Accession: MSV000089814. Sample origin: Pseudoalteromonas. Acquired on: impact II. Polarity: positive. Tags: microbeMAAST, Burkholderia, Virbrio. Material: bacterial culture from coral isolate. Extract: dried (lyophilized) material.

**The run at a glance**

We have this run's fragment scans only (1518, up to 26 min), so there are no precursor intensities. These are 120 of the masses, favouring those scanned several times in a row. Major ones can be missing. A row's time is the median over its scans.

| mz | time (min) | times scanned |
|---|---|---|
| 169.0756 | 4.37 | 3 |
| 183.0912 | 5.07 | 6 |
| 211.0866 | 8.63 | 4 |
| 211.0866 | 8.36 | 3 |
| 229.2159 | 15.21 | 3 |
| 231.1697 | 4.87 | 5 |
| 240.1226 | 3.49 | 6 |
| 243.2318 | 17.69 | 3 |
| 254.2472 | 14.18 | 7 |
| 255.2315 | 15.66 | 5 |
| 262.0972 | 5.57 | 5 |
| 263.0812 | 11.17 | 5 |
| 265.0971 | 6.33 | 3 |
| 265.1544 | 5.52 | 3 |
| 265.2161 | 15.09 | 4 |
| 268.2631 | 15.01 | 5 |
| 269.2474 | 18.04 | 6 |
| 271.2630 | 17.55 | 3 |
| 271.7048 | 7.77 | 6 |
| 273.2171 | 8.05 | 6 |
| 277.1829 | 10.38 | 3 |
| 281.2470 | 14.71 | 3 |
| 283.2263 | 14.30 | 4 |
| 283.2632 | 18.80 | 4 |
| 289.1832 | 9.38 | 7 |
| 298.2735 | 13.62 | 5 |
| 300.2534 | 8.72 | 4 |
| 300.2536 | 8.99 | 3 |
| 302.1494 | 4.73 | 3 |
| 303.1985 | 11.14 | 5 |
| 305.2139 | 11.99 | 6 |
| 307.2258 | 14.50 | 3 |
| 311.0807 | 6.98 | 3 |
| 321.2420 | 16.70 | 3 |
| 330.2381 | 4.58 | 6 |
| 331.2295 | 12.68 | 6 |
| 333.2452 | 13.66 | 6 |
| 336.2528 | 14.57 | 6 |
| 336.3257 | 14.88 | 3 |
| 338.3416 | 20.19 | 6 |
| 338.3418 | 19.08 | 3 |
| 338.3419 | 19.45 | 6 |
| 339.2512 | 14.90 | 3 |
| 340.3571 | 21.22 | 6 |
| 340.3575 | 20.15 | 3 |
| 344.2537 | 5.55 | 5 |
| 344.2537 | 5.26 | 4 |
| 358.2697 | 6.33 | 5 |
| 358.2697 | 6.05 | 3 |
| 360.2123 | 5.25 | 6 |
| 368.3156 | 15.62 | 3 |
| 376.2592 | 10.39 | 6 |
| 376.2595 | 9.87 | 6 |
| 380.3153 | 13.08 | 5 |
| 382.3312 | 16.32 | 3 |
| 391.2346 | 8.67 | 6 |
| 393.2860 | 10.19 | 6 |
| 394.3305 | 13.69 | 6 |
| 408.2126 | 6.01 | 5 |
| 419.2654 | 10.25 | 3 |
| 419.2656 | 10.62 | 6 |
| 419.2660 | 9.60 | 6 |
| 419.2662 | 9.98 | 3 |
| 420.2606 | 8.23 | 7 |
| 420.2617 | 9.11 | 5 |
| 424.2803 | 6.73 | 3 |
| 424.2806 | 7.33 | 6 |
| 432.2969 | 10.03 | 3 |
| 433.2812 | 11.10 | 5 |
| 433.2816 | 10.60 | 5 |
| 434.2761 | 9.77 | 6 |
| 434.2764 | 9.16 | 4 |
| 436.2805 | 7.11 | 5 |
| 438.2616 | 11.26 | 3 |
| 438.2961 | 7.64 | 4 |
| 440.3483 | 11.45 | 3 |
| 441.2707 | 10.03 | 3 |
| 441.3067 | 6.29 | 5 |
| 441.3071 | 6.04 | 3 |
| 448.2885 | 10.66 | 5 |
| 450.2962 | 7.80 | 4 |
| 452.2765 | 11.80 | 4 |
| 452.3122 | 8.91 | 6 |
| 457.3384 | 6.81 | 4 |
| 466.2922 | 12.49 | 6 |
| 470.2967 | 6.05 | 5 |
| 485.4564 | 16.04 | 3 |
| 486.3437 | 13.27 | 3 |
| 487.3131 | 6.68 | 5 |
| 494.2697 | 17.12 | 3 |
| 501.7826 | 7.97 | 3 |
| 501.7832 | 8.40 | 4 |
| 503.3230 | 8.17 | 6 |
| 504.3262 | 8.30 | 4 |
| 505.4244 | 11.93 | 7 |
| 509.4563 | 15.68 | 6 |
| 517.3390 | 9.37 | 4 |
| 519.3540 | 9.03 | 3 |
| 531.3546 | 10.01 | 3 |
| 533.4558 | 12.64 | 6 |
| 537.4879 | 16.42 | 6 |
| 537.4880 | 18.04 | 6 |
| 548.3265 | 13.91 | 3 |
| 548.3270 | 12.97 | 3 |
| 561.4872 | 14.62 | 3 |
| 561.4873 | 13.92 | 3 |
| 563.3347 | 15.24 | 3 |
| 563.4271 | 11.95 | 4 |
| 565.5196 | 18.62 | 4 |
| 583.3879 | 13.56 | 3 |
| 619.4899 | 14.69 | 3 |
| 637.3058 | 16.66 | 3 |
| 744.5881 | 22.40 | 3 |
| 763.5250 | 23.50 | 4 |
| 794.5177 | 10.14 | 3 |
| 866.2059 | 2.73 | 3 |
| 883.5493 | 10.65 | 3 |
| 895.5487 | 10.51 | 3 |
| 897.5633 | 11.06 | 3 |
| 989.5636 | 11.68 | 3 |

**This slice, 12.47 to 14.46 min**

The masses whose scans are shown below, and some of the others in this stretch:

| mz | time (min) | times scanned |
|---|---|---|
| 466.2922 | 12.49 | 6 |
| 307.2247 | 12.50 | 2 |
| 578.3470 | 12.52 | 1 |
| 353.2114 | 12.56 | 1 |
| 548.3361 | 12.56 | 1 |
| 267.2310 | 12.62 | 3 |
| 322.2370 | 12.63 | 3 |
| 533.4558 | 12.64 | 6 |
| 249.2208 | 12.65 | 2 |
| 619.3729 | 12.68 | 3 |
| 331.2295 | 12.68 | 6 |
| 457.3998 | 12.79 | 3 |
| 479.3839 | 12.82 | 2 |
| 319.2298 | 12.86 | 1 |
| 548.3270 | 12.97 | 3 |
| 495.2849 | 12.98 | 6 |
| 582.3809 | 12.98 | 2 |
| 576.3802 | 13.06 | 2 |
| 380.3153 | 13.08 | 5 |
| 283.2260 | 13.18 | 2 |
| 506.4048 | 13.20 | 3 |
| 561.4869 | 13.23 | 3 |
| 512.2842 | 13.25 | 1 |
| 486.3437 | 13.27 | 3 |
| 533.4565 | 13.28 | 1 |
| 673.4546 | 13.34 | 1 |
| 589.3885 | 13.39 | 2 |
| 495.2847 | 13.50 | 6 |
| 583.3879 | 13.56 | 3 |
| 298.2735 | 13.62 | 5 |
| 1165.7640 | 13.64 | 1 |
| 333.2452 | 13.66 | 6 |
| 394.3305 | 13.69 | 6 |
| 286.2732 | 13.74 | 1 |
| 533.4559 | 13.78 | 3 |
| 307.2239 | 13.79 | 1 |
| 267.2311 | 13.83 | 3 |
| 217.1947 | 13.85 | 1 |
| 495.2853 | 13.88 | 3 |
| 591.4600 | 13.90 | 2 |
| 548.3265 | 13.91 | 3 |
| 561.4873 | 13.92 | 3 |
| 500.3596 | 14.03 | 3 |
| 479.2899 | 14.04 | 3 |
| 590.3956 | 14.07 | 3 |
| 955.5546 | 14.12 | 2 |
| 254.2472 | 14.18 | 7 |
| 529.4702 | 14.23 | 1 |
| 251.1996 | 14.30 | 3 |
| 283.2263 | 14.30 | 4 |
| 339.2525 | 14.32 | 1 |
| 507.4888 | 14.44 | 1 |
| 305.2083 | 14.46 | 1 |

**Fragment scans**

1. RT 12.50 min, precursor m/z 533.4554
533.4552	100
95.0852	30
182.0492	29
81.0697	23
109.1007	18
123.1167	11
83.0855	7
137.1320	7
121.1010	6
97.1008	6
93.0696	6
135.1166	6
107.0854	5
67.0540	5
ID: Ion formula probably C34H61O4+.
Annotated peaks: 533.4552: C34H61O4+ precursor; 137.1320: C10H17+; 135.1166: C10H15+; 123.1167: C9H15+; 121.1010: C9H13+; 109.1007: C8H13+; 107.0854: C8H11+; 97.1008: C7H13+; 95.0852: C7H11+; 93.0696: C7H9+; 83.0855: C6H11+; 81.0697: C6H9+; 67.0540: C5H7+

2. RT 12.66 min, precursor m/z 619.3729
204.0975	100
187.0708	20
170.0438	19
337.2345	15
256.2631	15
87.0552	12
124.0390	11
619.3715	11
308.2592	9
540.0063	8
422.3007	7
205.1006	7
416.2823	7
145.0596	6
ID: Fragments with one fitting formula: 124.0390 C6H6NO2+, 87.0552 C3H7N2O+.

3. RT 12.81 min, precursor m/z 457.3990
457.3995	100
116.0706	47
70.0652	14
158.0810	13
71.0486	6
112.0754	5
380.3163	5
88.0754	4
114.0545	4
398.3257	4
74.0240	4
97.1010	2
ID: Formula candidates: C26H53N2O4+ 0.77. If right, neutral C26H52N2O4, [M+H]+. Assuming C26H53N2O4+: peaks explained: 398.3257 C23H44NO4+, 380.3163 C23H42NO3+, 158.0810 C7H12NO3+, 116.0706 C5H10NO2+, 114.0545 C5H8NO2+, 112.0754 C6H10NO+, 97.1010 C7H13+, 88.0754 C4H10NO+, 74.0240 C2H4NO2+, 71.0486 C4H7O+, 70.0652 C4H8N+.

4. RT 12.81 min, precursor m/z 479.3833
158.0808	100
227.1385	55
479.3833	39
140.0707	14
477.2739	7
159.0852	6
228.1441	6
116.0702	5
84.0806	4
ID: Ion formula probably C28H51N2O4+. A better scan would help confirm this.
Annotated peaks: 479.3833: C28H51N2O4+ precursor; 227.1385: C11H19N2O3+; 158.0808: C7H12NO3+; 140.0707: C7H10NO2+; 116.0702: C5H10NO2+; 84.0806: C5H10N+

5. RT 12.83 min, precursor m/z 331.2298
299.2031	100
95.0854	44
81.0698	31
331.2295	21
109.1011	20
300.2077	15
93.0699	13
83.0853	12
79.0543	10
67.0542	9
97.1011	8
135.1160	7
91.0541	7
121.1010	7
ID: Precursor loses CH4O to 299.2031. Fragments with one fitting formula: 121.1010 C9H13+, 109.1011 C8H13+, 97.1011 C7H13+, 95.0854 C7H11+, 93.0699 C7H9+, 91.0541 C7H7+, 83.0853 C6H11+, 81.0698 C6H9+, 79.0543 C6H7+, 67.0542 C5H7+. Formula candidates: C18H35O3S+ 0.41.

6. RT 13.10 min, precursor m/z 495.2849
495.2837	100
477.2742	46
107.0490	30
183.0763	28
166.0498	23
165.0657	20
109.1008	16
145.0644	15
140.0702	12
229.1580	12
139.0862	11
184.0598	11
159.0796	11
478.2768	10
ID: Likely formula C29H38N2O5 ([M+H]+, ion C29H39N2O5+).
Candidates for C29H38N2O5 [M+H]+, with the chance of each: Ikarugamycin epoxide, CCC1C(C)CC2C3CC4C=CC(O)=C5C(=O)NC(CCCNC(=O)C=CCC4C3C3OC3C12)C5=O: 0.13; Xanthobaccin C, CCC1CC2CC3C4CC=CC(=O)NCCCC5NC(=O)C(=C5O)C(=O)C=CC4CC(=O)C3C2C1C: 0.13; none of these: 0.74
Annotated peaks: 495.2837: C29H39N2O5+ precursor; 477.2742: C29H37N2O4+ (loss of H2O); 229.1580: C16H21O+; 184.0598: C8H10NO4+; 183.0763: C8H11N2O3+; 166.0498: C8H8NO3+; 165.0657: C8H9N2O2+; 159.0796: C11H11O+; 145.0644: C10H9O+; 140.0702: C7H10NO2+; 139.0862: C7H11N2O+; 109.1008: C8H13+; 107.0490: C7H7O+

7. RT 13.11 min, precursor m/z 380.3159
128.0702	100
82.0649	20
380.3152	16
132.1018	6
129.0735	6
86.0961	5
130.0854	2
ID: Likely formula C23H41NO3 ([M+H]+, ion C23H42NO3+).
Annotated peaks: 380.3152: C23H42NO3+ precursor; 132.1018: C6H14NO2+; 128.0702: C6H10NO2+; 86.0961: C5H12N+; 82.0649: C5H8N+

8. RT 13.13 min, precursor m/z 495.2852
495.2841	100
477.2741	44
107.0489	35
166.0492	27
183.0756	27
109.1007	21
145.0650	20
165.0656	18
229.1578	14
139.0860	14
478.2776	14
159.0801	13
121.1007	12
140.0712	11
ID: Likely formula C29H38N2O5 ([M+H]+, ion C29H39N2O5+).
Candidates for C29H38N2O5 [M+H]+, with the chance of each: Ikarugamycin epoxide, CCC1C(C)CC2C3CC4C=CC(O)=C5C(=O)NC(CCCNC(=O)C=CCC4C3C3OC3C12)C5=O: 0.13; Xanthobaccin C, CCC1CC2CC3C4CC=CC(=O)NCCCC5NC(=O)C(=C5O)C(=O)C=CC4CC(=O)C3C2C1C: 0.13; none of these: 0.74
Annotated peaks: 495.2841: C29H39N2O5+ precursor; 477.2741: C29H37N2O4+ (loss of H2O); 229.1578: C16H21O+; 183.0756: C8H11N2O3+; 166.0492: C8H8NO3+; 165.0656: C8H9N2O2+; 159.0801: C11H11O+; 145.0650: C10H9O+; 140.0712: C7H10NO2+; 139.0860: C7H11N2O+; 121.1007: C9H13+; 109.1007: C8H13+; 107.0489: C7H7O+

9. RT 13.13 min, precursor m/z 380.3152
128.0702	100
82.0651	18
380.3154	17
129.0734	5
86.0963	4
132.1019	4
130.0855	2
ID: Likely formula C23H41NO3 ([M+H]+, ion C23H42NO3+).
Annotated peaks: 380.3154: C23H42NO3+ precursor; 132.1019: C6H14NO2+; 128.0702: C6H10NO2+; 86.0963: C5H12N+; 82.0651: C5H8N+

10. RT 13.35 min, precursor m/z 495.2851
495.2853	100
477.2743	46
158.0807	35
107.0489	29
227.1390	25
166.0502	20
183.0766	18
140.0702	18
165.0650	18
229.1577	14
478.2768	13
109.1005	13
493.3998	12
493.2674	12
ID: Likely formula C29H38N2O5 ([M+H]+, ion C29H39N2O5+).
Candidates for C29H38N2O5 [M+H]+, with the chance of each: Ikarugamycin epoxide, CCC1C(C)CC2C3CC4C=CC(O)=C5C(=O)NC(CCCNC(=O)C=CCC4C3C3OC3C12)C5=O: 0.13; Xanthobaccin C, CCC1CC2CC3C4CC=CC(=O)NCCCC5NC(=O)C(=C5O)C(=O)C=CC4CC(=O)C3C2C1C: 0.07; none of these: 0.80
Annotated peaks: 495.2853: C29H39N2O5+ precursor; 477.2743: C29H37N2O4+ (loss of H2O); 229.1577: C16H21O+; 227.1390: C11H19N2O3+; 183.0766: C8H11N2O3+; 166.0502: C8H8NO3+; 165.0650: C8H9N2O2+; 158.0807: C7H12NO3+; 140.0702: C7H10NO2+; 109.1005: C8H13+; 107.0489: C7H7O+

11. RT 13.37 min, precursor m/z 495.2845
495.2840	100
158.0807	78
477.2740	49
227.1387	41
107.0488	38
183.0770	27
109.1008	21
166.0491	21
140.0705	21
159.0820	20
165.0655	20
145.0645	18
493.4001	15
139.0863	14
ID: Likely formula C29H38N2O5 ([M+H]+, ion C29H39N2O5+).
Candidates for C29H38N2O5 [M+H]+, with the chance of each: Ikarugamycin epoxide, CCC1C(C)CC2C3CC4C=CC(O)=C5C(=O)NC(CCCNC(=O)C=CCC4C3C3OC3C12)C5=O: 0.13; Xanthobaccin C, CCC1CC2CC3C4CC=CC(=O)NCCCC5NC(=O)C(=C5O)C(=O)C=CC4CC(=O)C3C2C1C: 0.07; none of these: 0.80
Annotated peaks: 495.2840: C29H39N2O5+ precursor; 477.2740: C29H37N2O4+ (loss of H2O); 227.1387: C11H19N2O3+; 183.0770: C8H11N2O3+; 166.0491: C8H8NO3+; 165.0655: C8H9N2O2+; 158.0807: C7H12NO3+; 145.0645: C10H9O+; 140.0705: C7H10NO2+; 139.0863: C7H11N2O+; 109.1008: C8H13+; 107.0488: C7H7O+

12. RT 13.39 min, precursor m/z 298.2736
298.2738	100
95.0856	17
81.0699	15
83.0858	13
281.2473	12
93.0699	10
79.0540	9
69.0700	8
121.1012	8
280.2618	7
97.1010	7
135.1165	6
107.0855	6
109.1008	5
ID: The ion is C18H36NO2+. Class: Organonitrogen compounds.
Annotated peaks: 298.2738: C18H36NO2+ precursor; 281.2473: C18H33O2+ (loss of NH3); 135.1165: C10H15+; 121.1012: C9H13+; 109.1008: C8H13+; 107.0855: C8H11+; 97.1010: C7H13+; 95.0856: C7H11+; 93.0699: C7H9+; 83.0858: C6H11+; 81.0699: C6H9+; 79.0540: C6H7+; 69.0700: C5H9+

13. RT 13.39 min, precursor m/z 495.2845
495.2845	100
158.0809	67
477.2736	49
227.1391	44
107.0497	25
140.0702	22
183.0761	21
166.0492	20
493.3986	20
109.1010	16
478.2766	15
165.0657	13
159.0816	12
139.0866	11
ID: Likely formula C29H38N2O5 ([M+H]+, ion C29H39N2O5+).
Candidates for C29H38N2O5 [M+H]+, with the chance of each: Ikarugamycin epoxide, CCC1C(C)CC2C3CC4C=CC(O)=C5C(=O)NC(CCCNC(=O)C=CCC4C3C3OC3C12)C5=O: 0.13; Xanthobaccin C, CCC1CC2CC3C4CC=CC(=O)NCCCC5NC(=O)C(=C5O)C(=O)C=CC4CC(=O)C3C2C1C: 0.07; none of these: 0.80
Annotated peaks: 495.2845: C29H39N2O5+ precursor; 477.2736: C29H37N2O4+ (loss of H2O); 227.1391: C11H19N2O3+; 183.0761: C8H11N2O3+; 166.0492: C8H8NO3+; 165.0657: C8H9N2O2+; 158.0809: C7H12NO3+; 140.0702: C7H10NO2+; 139.0866: C7H11N2O+; 109.1010: C8H13+; 107.0497: C7H7O+

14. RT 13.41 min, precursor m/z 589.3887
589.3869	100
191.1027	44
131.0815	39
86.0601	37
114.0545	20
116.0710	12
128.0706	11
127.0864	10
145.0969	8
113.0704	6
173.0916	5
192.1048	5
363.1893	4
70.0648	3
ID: Fragments with one fitting formula: 173.0916 C7H13N2O3+, 145.0969 C6H13N2O2+, 131.0815 C5H11N2O2+, 128.0706 C6H10NO2+, 127.0864 C6H11N2O+, 116.0710 C5H10NO2+, 114.0545 C5H8NO2+, 113.0704 C5H9N2O+, 86.0601 C4H8NO+, 70.0648 C4H8N+.

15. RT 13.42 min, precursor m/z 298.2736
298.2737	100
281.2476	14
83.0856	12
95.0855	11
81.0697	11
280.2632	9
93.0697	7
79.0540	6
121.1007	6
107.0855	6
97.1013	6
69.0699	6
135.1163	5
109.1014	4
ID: Tentatively the lipid NAE 16:1 (C18H35NO2, [M+H]+).
Annotated peaks: 298.2737: C18H36NO2+ precursor; 281.2476: C18H33O2+ (loss of NH3); 280.2632: C18H34NO+ (loss of H2O); 135.1163: C10H15+; 121.1007: C9H13+; 109.1014: C8H13+; 107.0855: C8H11+; 97.1013: C7H13+; 95.0855: C7H11+; 93.0697: C7H9+; 83.0856: C6H11+; 81.0697: C6H9+; 79.0540: C6H7+; 69.0699: C5H9+

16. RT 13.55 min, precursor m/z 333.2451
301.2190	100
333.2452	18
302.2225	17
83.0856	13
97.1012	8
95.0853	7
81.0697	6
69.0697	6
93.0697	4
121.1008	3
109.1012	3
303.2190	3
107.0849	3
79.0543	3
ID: Precursor loses CH4O to 301.2190. Formula candidates: C18H37O3S+ 0.74. If right, neutral C18H36O3S, [M+H]+. Assuming C18H37O3S+: assigned product ions: 301.2190 C17H33O2S+, 97.1012 C7H13+, 95.0853 C7H11+, 93.0697 C7H9+, 83.0856 C6H11+, 81.0697 C6H9+, 69.0697 C5H9+.

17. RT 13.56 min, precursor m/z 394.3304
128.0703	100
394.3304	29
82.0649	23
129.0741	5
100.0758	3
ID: Ion formula probably C24H44NO3+.
Annotated peaks: 394.3304: C24H44NO3+ precursor; 128.0703: C6H10NO2+; 82.0649: C5H8N+

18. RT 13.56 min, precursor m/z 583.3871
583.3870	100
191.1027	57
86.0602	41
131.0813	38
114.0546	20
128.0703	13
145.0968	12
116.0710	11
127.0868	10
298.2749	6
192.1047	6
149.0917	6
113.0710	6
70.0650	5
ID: Fragments with one fitting formula: 149.0917 C5H13N2O3+, 145.0968 C6H13N2O2+, 131.0813 C5H11N2O2+, 128.0703 C6H10NO2+, 127.0868 C6H11N2O+, 116.0710 C5H10NO2+, 114.0546 C5H8NO2+, 113.0710 C5H9N2O+, 86.0602 C4H8NO+, 70.0650 C4H8N+.

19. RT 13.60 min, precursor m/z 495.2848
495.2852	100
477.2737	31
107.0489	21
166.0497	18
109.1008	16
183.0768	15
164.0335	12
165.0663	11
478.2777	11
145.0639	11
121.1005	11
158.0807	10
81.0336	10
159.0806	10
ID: The ion is C29H39N2O5+.
Annotated peaks: 495.2852: C29H39N2O5+ precursor; 477.2737: C29H37N2O4+ (loss of H2O); 183.0768: C8H11N2O3+; 166.0497: C8H8NO3+; 165.0663: C8H9N2O2+; 164.0335: C8H6NO3+; 159.0806: C11H11O+; 158.0807: C7H12NO3+; 145.0639: C10H9O+; 121.1005: C9H13+; 109.1008: C8H13+; 107.0489: C7H7O+; 81.0336: C5H5O+

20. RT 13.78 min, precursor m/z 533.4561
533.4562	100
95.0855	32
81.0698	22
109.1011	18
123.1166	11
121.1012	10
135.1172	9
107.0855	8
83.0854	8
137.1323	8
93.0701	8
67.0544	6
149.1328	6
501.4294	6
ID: Ion formula probably C34H61O4+.
Annotated peaks: 533.4562: C34H61O4+ precursor; 501.4294: C33H57O3+ (loss of CH4O); 149.1328: C11H17+; 137.1323: C10H17+; 135.1172: C10H15+; 123.1166: C9H15+; 121.1012: C9H13+; 109.1011: C8H13+; 107.0855: C8H11+; 95.0855: C7H11+; 93.0701: C7H9+; 83.0854: C6H11+; 81.0698: C6H9+; 67.0544: C5H7+

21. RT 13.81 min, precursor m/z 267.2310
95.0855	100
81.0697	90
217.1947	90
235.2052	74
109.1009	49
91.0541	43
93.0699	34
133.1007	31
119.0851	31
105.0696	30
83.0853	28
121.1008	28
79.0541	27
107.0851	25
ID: The ion is C17H31O2+.
Annotated peaks: 235.2052: C16H27O+ (loss of CH4O); 217.1947: C16H25+; 133.1007: C10H13+; 121.1008: C9H13+; 119.0851: C9H11+; 109.1009: C8H13+; 107.0851: C8H11+; 105.0696: C8H9+; 95.0855: C7H11+; 93.0699: C7H9+; 91.0541: C7H7+; 83.0853: C6H11+; 81.0697: C6H9+; 79.0541: C6H7+

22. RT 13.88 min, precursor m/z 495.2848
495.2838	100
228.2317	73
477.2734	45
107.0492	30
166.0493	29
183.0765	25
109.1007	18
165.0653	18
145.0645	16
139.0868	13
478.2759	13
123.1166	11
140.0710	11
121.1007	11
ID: Likely formula C29H38N2O5 ([M+H]+, ion C29H39N2O5+).
Candidates for C29H38N2O5 [M+H]+, with the chance of each: Ikarugamycin epoxide, CCC1C(C)CC2C3CC4C=CC(O)=C5C(=O)NC(CCCNC(=O)C=CCC4C3C3OC3C12)C5=O: 0.18; Xanthobaccin C, CCC1CC2CC3C4CC=CC(=O)NCCCC5NC(=O)C(=C5O)C(=O)C=CC4CC(=O)C3C2C1C: 0.07; none of these: 0.75
Annotated peaks: 495.2838: C29H39N2O5+ precursor; 477.2734: C29H37N2O4+ (loss of H2O); 228.2317: C14H30NO+; 183.0765: C8H11N2O3+; 166.0493: C8H8NO3+; 165.0653: C8H9N2O2+; 145.0645: C10H9O+; 140.0710: C7H10NO2+; 139.0868: C7H11N2O+; 123.1166: C9H15+; 121.1007: C9H13+; 109.1007: C8H13+; 107.0492: C7H7O+

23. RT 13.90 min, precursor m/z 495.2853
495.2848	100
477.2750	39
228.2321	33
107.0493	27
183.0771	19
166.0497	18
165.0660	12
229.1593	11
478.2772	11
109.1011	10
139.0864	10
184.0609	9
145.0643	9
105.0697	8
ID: Likely formula C29H38N2O5 ([M+H]+, ion C29H39N2O5+).
Candidates for C29H38N2O5 [M+H]+, with the chance of each: Ikarugamycin epoxide, CCC1C(C)CC2C3CC4C=CC(O)=C5C(=O)NC(CCCNC(=O)C=CCC4C3C3OC3C12)C5=O: 0.13; Xanthobaccin C, CCC1CC2CC3C4CC=CC(=O)NCCCC5NC(=O)C(=C5O)C(=O)C=CC4CC(=O)C3C2C1C: 0.13; none of these: 0.74
Annotated peaks: 495.2848: C29H39N2O5+ precursor; 477.2750: C29H37N2O4+ (loss of H2O); 229.1593: C16H21O+; 228.2321: C14H30NO+; 184.0609: C8H10NO4+; 183.0771: C8H11N2O3+; 166.0497: C8H8NO3+; 165.0660: C8H9N2O2+; 145.0643: C10H9O+; 139.0864: C7H11N2O+; 109.1011: C8H13+; 107.0493: C7H7O+; 105.0697: C8H9+

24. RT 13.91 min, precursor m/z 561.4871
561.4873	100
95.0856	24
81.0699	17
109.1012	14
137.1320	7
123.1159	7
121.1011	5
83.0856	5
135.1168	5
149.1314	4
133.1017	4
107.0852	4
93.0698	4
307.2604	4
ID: The ion is C36H65O4+.
Annotated peaks: 561.4873: C36H65O4+ precursor; 149.1314: C11H17+; 137.1320: C10H17+; 135.1168: C10H15+; 133.1017: C10H13+; 123.1159: C9H15+; 121.1011: C9H13+; 109.1012: C8H13+; 107.0852: C8H11+; 95.0856: C7H11+; 93.0698: C7H9+; 83.0856: C6H11+; 81.0699: C6H9+

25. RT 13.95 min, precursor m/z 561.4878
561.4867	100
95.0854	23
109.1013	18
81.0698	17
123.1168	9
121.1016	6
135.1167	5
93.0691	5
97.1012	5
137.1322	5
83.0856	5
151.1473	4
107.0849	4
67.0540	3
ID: The ion is C36H65O4+.
Candidates for C36H66O5 [M+H-H2O]+, with the chance of each: CCCCCCC(O)CC=CCCCCCCCC(=O)OC(=O)CCCCCCCC=CCC(O)CCCCCC: 0.04; CCCCCC=CCC(CCCCCCCCC(=O)O)OC(CC=CCCCCC)CCCCCCCCC(=O)O: 0.04; CCCCCCC(CC=CCCCCCCCC(=O)O)OC(CC=CCCCCCCCC(=O)O)CCCCCC: 0.04; CCCCCCC(O)CC=CCCCCCCCC(=O)OC(CC=CCCCCCCCC(=O)O)CCCCCC: 0.03; none of these: 0.85
Annotated peaks: 561.4867: C36H65O4+ precursor; 151.1473: C11H19+; 137.1322: C10H17+; 135.1167: C10H15+; 123.1168: C9H15+; 121.1016: C9H13+; 109.1013: C8H13+; 107.0849: C8H11+; 97.1012: C7H13+; 95.0854: C7H11+; 93.0691: C7H9+; 83.0856: C6H11+; 81.0698: C6H9+; 67.0540: C5H7+

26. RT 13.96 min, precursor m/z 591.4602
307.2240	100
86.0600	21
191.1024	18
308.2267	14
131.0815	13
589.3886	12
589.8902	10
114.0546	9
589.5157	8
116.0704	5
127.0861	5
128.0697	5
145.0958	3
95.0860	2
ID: Fragments with one fitting formula: 131.0815 C5H11N2O2+, 127.0861 C6H11N2O+, 116.0704 C5H10NO2+, 114.0546 C5H8NO2+, 86.0600 C4H8NO+.

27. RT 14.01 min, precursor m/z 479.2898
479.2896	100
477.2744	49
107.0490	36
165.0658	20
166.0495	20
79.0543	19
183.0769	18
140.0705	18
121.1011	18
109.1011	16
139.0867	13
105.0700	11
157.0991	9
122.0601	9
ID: Likely formula C29H38N2O4 ([M+H]+, ion C29H39N2O4+).
Candidates for C29H38N2O4 [M+H]+, with the chance of each: Ikarugamycin, CCC1C(C)CC2C1C=CC1C3CC=CC(=O)NCCCC4NC(=O)C(=C(O)C=CC3CC12)C4=O: 0.46; pactamide C, CCC1CC2CC3C=CC=CC(=O)NCCCC4NC(=O)C(=C4O)C(=O)C=CC=CCC3C2C1C: 0.09; none of these: 0.45
Annotated peaks: 479.2896: C29H39N2O4+ precursor; 183.0769: C8H11N2O3+; 166.0495: C8H8NO3+; 165.0658: C8H9N2O2+; 140.0705: C7H10NO2+; 139.0867: C7H11N2O+; 122.0601: C7H8NO+; 121.1011: C9H13+; 109.1011: C8H13+; 107.0490: C7H7O+; 105.0700: C8H9+; 79.0543: C6H7+

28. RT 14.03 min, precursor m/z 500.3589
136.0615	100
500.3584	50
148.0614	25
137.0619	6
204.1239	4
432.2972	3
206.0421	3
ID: Fragments with one fitting formula: 148.0614 C6H6N5+, 136.0615 C5H6N5+. Possible markers: 136.0615 (protonated adenine). Formula candidates: C28H46N5O3+ 0.13.

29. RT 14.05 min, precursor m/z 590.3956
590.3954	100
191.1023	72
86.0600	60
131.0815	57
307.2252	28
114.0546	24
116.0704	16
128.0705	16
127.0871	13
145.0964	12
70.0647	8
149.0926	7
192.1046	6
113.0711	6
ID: Fragments with one fitting formula: 145.0964 C6H13N2O2+, 131.0815 C5H11N2O2+, 128.0705 C6H10NO2+, 116.0704 C5H10NO2+, 114.0546 C5H8NO2+, 113.0711 C5H9N2O+, 86.0600 C4H8NO+, 70.0647 C4H8N+.

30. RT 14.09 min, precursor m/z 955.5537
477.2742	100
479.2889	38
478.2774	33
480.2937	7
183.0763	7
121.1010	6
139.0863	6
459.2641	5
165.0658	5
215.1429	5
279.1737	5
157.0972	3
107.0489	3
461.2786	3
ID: Fragments with one fitting formula: 139.0863 C7H11N2O+, 121.1010 C9H13+.

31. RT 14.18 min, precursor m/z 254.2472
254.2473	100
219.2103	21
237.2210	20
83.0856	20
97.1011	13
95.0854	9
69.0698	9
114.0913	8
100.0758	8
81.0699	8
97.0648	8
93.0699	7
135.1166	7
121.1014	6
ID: The ion is C16H32NO+.
Annotated peaks: 254.2473: C16H32NO+ precursor; 237.2210: C16H29O+ (loss of NH3); 219.2103: C16H27+ (loss of H2O + NH3); 135.1166: C10H15+; 121.1014: C9H13+; 114.0913: C6H12NO+; 100.0758: C5H10NO+; 97.1011: C7H13+; 97.0648: C6H9O+; 95.0854: C7H11+; 93.0699: C7H9+; 83.0856: C6H11+; 81.0699: C6H9+; 69.0698: C5H9+

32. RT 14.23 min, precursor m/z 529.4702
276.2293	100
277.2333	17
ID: Tentatively the lipid FA 16:1 amide (C16H31NO, [2M+Na]+). This ion alone may not settle the call.
Annotated peaks: 276.2293: C16H31NNaO+

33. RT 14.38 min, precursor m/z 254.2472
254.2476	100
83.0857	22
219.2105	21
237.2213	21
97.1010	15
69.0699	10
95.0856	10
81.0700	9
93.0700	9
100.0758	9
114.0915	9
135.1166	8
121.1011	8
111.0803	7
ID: Elutes with scan 32, and the two masses fit one molecule, C16H31NO, as [2M+Na]+ there and [M+H]+ here. That would make the ion C16H32NO+.
Annotated peaks: 254.2476: C16H32NO+ precursor; 237.2213: C16H29O+ (loss of NH3); 219.2105: C16H27+ (loss of H2O + NH3); 135.1166: C10H15+; 121.1011: C9H13+; 114.0915: C6H12NO+; 111.0803: C7H11O+; 100.0758: C5H10NO+; 97.1010: C7H13+; 95.0856: C7H11+; 93.0700: C7H9+; 83.0857: C6H11+; 81.0700: C6H9+; 69.0699: C5H9+

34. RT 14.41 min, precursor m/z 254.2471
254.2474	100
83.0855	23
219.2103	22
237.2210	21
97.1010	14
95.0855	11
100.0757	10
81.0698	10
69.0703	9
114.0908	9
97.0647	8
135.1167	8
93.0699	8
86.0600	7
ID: Elutes with scan 32, and together they fit one molecule, C16H31NO, as [2M+Na]+ there and [M+H]+ here. So this ion is probably C16H32NO+.
Annotated peaks: 254.2474: C16H32NO+ precursor; 237.2210: C16H29O+ (loss of NH3); 219.2103: C16H27+ (loss of H2O + NH3); 135.1167: C10H15+; 114.0908: C6H12NO+; 100.0757: C5H10NO+; 97.1010: C7H13+; 97.0647: C6H9O+; 95.0855: C7H11+; 93.0699: C7H9+; 86.0600: C4H8NO+; 83.0855: C6H11+; 81.0698: C6H9+; 69.0703: C5H9+

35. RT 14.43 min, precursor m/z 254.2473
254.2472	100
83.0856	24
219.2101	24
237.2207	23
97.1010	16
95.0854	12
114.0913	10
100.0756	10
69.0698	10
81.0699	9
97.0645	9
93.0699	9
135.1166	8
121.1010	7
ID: Elutes with scan 32, and the two masses fit one molecule, C16H31NO, as [2M+Na]+ there and [M+H]+ here. So this ion is probably C16H32NO+.
Annotated peaks: 254.2472: C16H32NO+ precursor; 237.2207: C16H29O+ (loss of NH3); 219.2101: C16H27+ (loss of H2O + NH3); 135.1166: C10H15+; 121.1010: C9H13+; 114.0913: C6H12NO+; 100.0756: C5H10NO+; 97.1010: C7H13+; 97.0645: C6H9O+; 95.0854: C7H11+; 93.0699: C7H9+; 83.0856: C6H11+; 81.0699: C6H9+; 69.0698: C5H9+

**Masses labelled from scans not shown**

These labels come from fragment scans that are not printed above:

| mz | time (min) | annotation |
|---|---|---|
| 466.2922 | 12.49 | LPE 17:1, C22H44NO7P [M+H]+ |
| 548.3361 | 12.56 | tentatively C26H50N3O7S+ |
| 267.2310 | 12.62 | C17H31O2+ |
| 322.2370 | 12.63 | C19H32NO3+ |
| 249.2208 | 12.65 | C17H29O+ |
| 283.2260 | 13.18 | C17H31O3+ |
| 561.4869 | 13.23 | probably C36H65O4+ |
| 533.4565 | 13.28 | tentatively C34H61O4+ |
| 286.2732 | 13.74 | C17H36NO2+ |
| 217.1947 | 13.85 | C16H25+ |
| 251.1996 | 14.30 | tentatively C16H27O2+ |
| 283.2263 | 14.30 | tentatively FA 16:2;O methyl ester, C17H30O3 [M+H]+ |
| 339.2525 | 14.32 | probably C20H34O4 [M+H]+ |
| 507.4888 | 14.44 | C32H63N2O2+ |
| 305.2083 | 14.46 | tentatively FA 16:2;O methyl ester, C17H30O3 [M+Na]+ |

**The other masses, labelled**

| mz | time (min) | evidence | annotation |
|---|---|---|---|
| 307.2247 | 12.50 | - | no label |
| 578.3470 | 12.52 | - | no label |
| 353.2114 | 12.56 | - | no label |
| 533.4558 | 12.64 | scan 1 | tentatively C34H61O4+ |
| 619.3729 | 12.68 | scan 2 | no label |
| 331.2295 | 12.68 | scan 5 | no label |
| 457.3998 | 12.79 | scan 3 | no label |
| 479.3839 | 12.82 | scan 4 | tentatively C28H51N2O4+ |
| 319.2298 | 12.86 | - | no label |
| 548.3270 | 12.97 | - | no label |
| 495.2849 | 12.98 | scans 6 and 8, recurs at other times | probably C29H38N2O5 [M+H]+ (perhaps background, or a peak's tail) |
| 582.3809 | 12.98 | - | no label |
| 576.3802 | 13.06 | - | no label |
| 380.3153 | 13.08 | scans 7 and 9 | probably C23H41NO3 [M+H]+ |
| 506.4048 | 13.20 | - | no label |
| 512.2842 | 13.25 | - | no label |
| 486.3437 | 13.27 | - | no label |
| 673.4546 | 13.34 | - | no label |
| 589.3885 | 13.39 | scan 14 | no label |
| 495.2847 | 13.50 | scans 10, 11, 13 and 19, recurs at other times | probably C29H38N2O5 [M+H]+ (perhaps background, or a peak's tail) |
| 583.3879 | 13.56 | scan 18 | no label |
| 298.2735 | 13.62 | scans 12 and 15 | tentatively NAE 16:1, C18H35NO2 [M+H]+ |
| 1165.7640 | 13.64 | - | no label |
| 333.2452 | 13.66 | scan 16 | no label |
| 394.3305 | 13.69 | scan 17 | tentatively C24H44NO3+ |
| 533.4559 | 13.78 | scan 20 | tentatively C34H61O4+ |
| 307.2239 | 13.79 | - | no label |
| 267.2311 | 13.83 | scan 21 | C17H31O2+ |
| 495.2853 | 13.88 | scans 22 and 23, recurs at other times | probably C29H38N2O5 [M+H]+ (perhaps background, or a peak's tail) |
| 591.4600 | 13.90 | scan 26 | no label |
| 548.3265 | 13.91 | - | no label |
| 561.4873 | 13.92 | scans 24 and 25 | C36H65O4+ |
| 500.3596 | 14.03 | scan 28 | no label |
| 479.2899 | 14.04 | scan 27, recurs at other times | probably C29H38N2O4 [M+H]+ (perhaps background, or a peak's tail) |
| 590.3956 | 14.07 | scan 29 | no label |
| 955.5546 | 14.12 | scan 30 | no label |
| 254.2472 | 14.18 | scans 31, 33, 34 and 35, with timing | probably [M+H]+ of the molecule that gives 529.4702 (tentatively FA 16:1 amide), usually a lab contaminant |
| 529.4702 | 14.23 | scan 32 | tentatively FA 16:1 amide, C16H31NO [2M+Na]+, usually a lab contaminant |

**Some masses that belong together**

- At 14.23 min, 2 masses probably come from one molecule, tentatively FA 16:1 amide (C16H31NO), usually a lab contaminant: 529.4702 [2M+Na]+ and 254.2472 [M+H]+.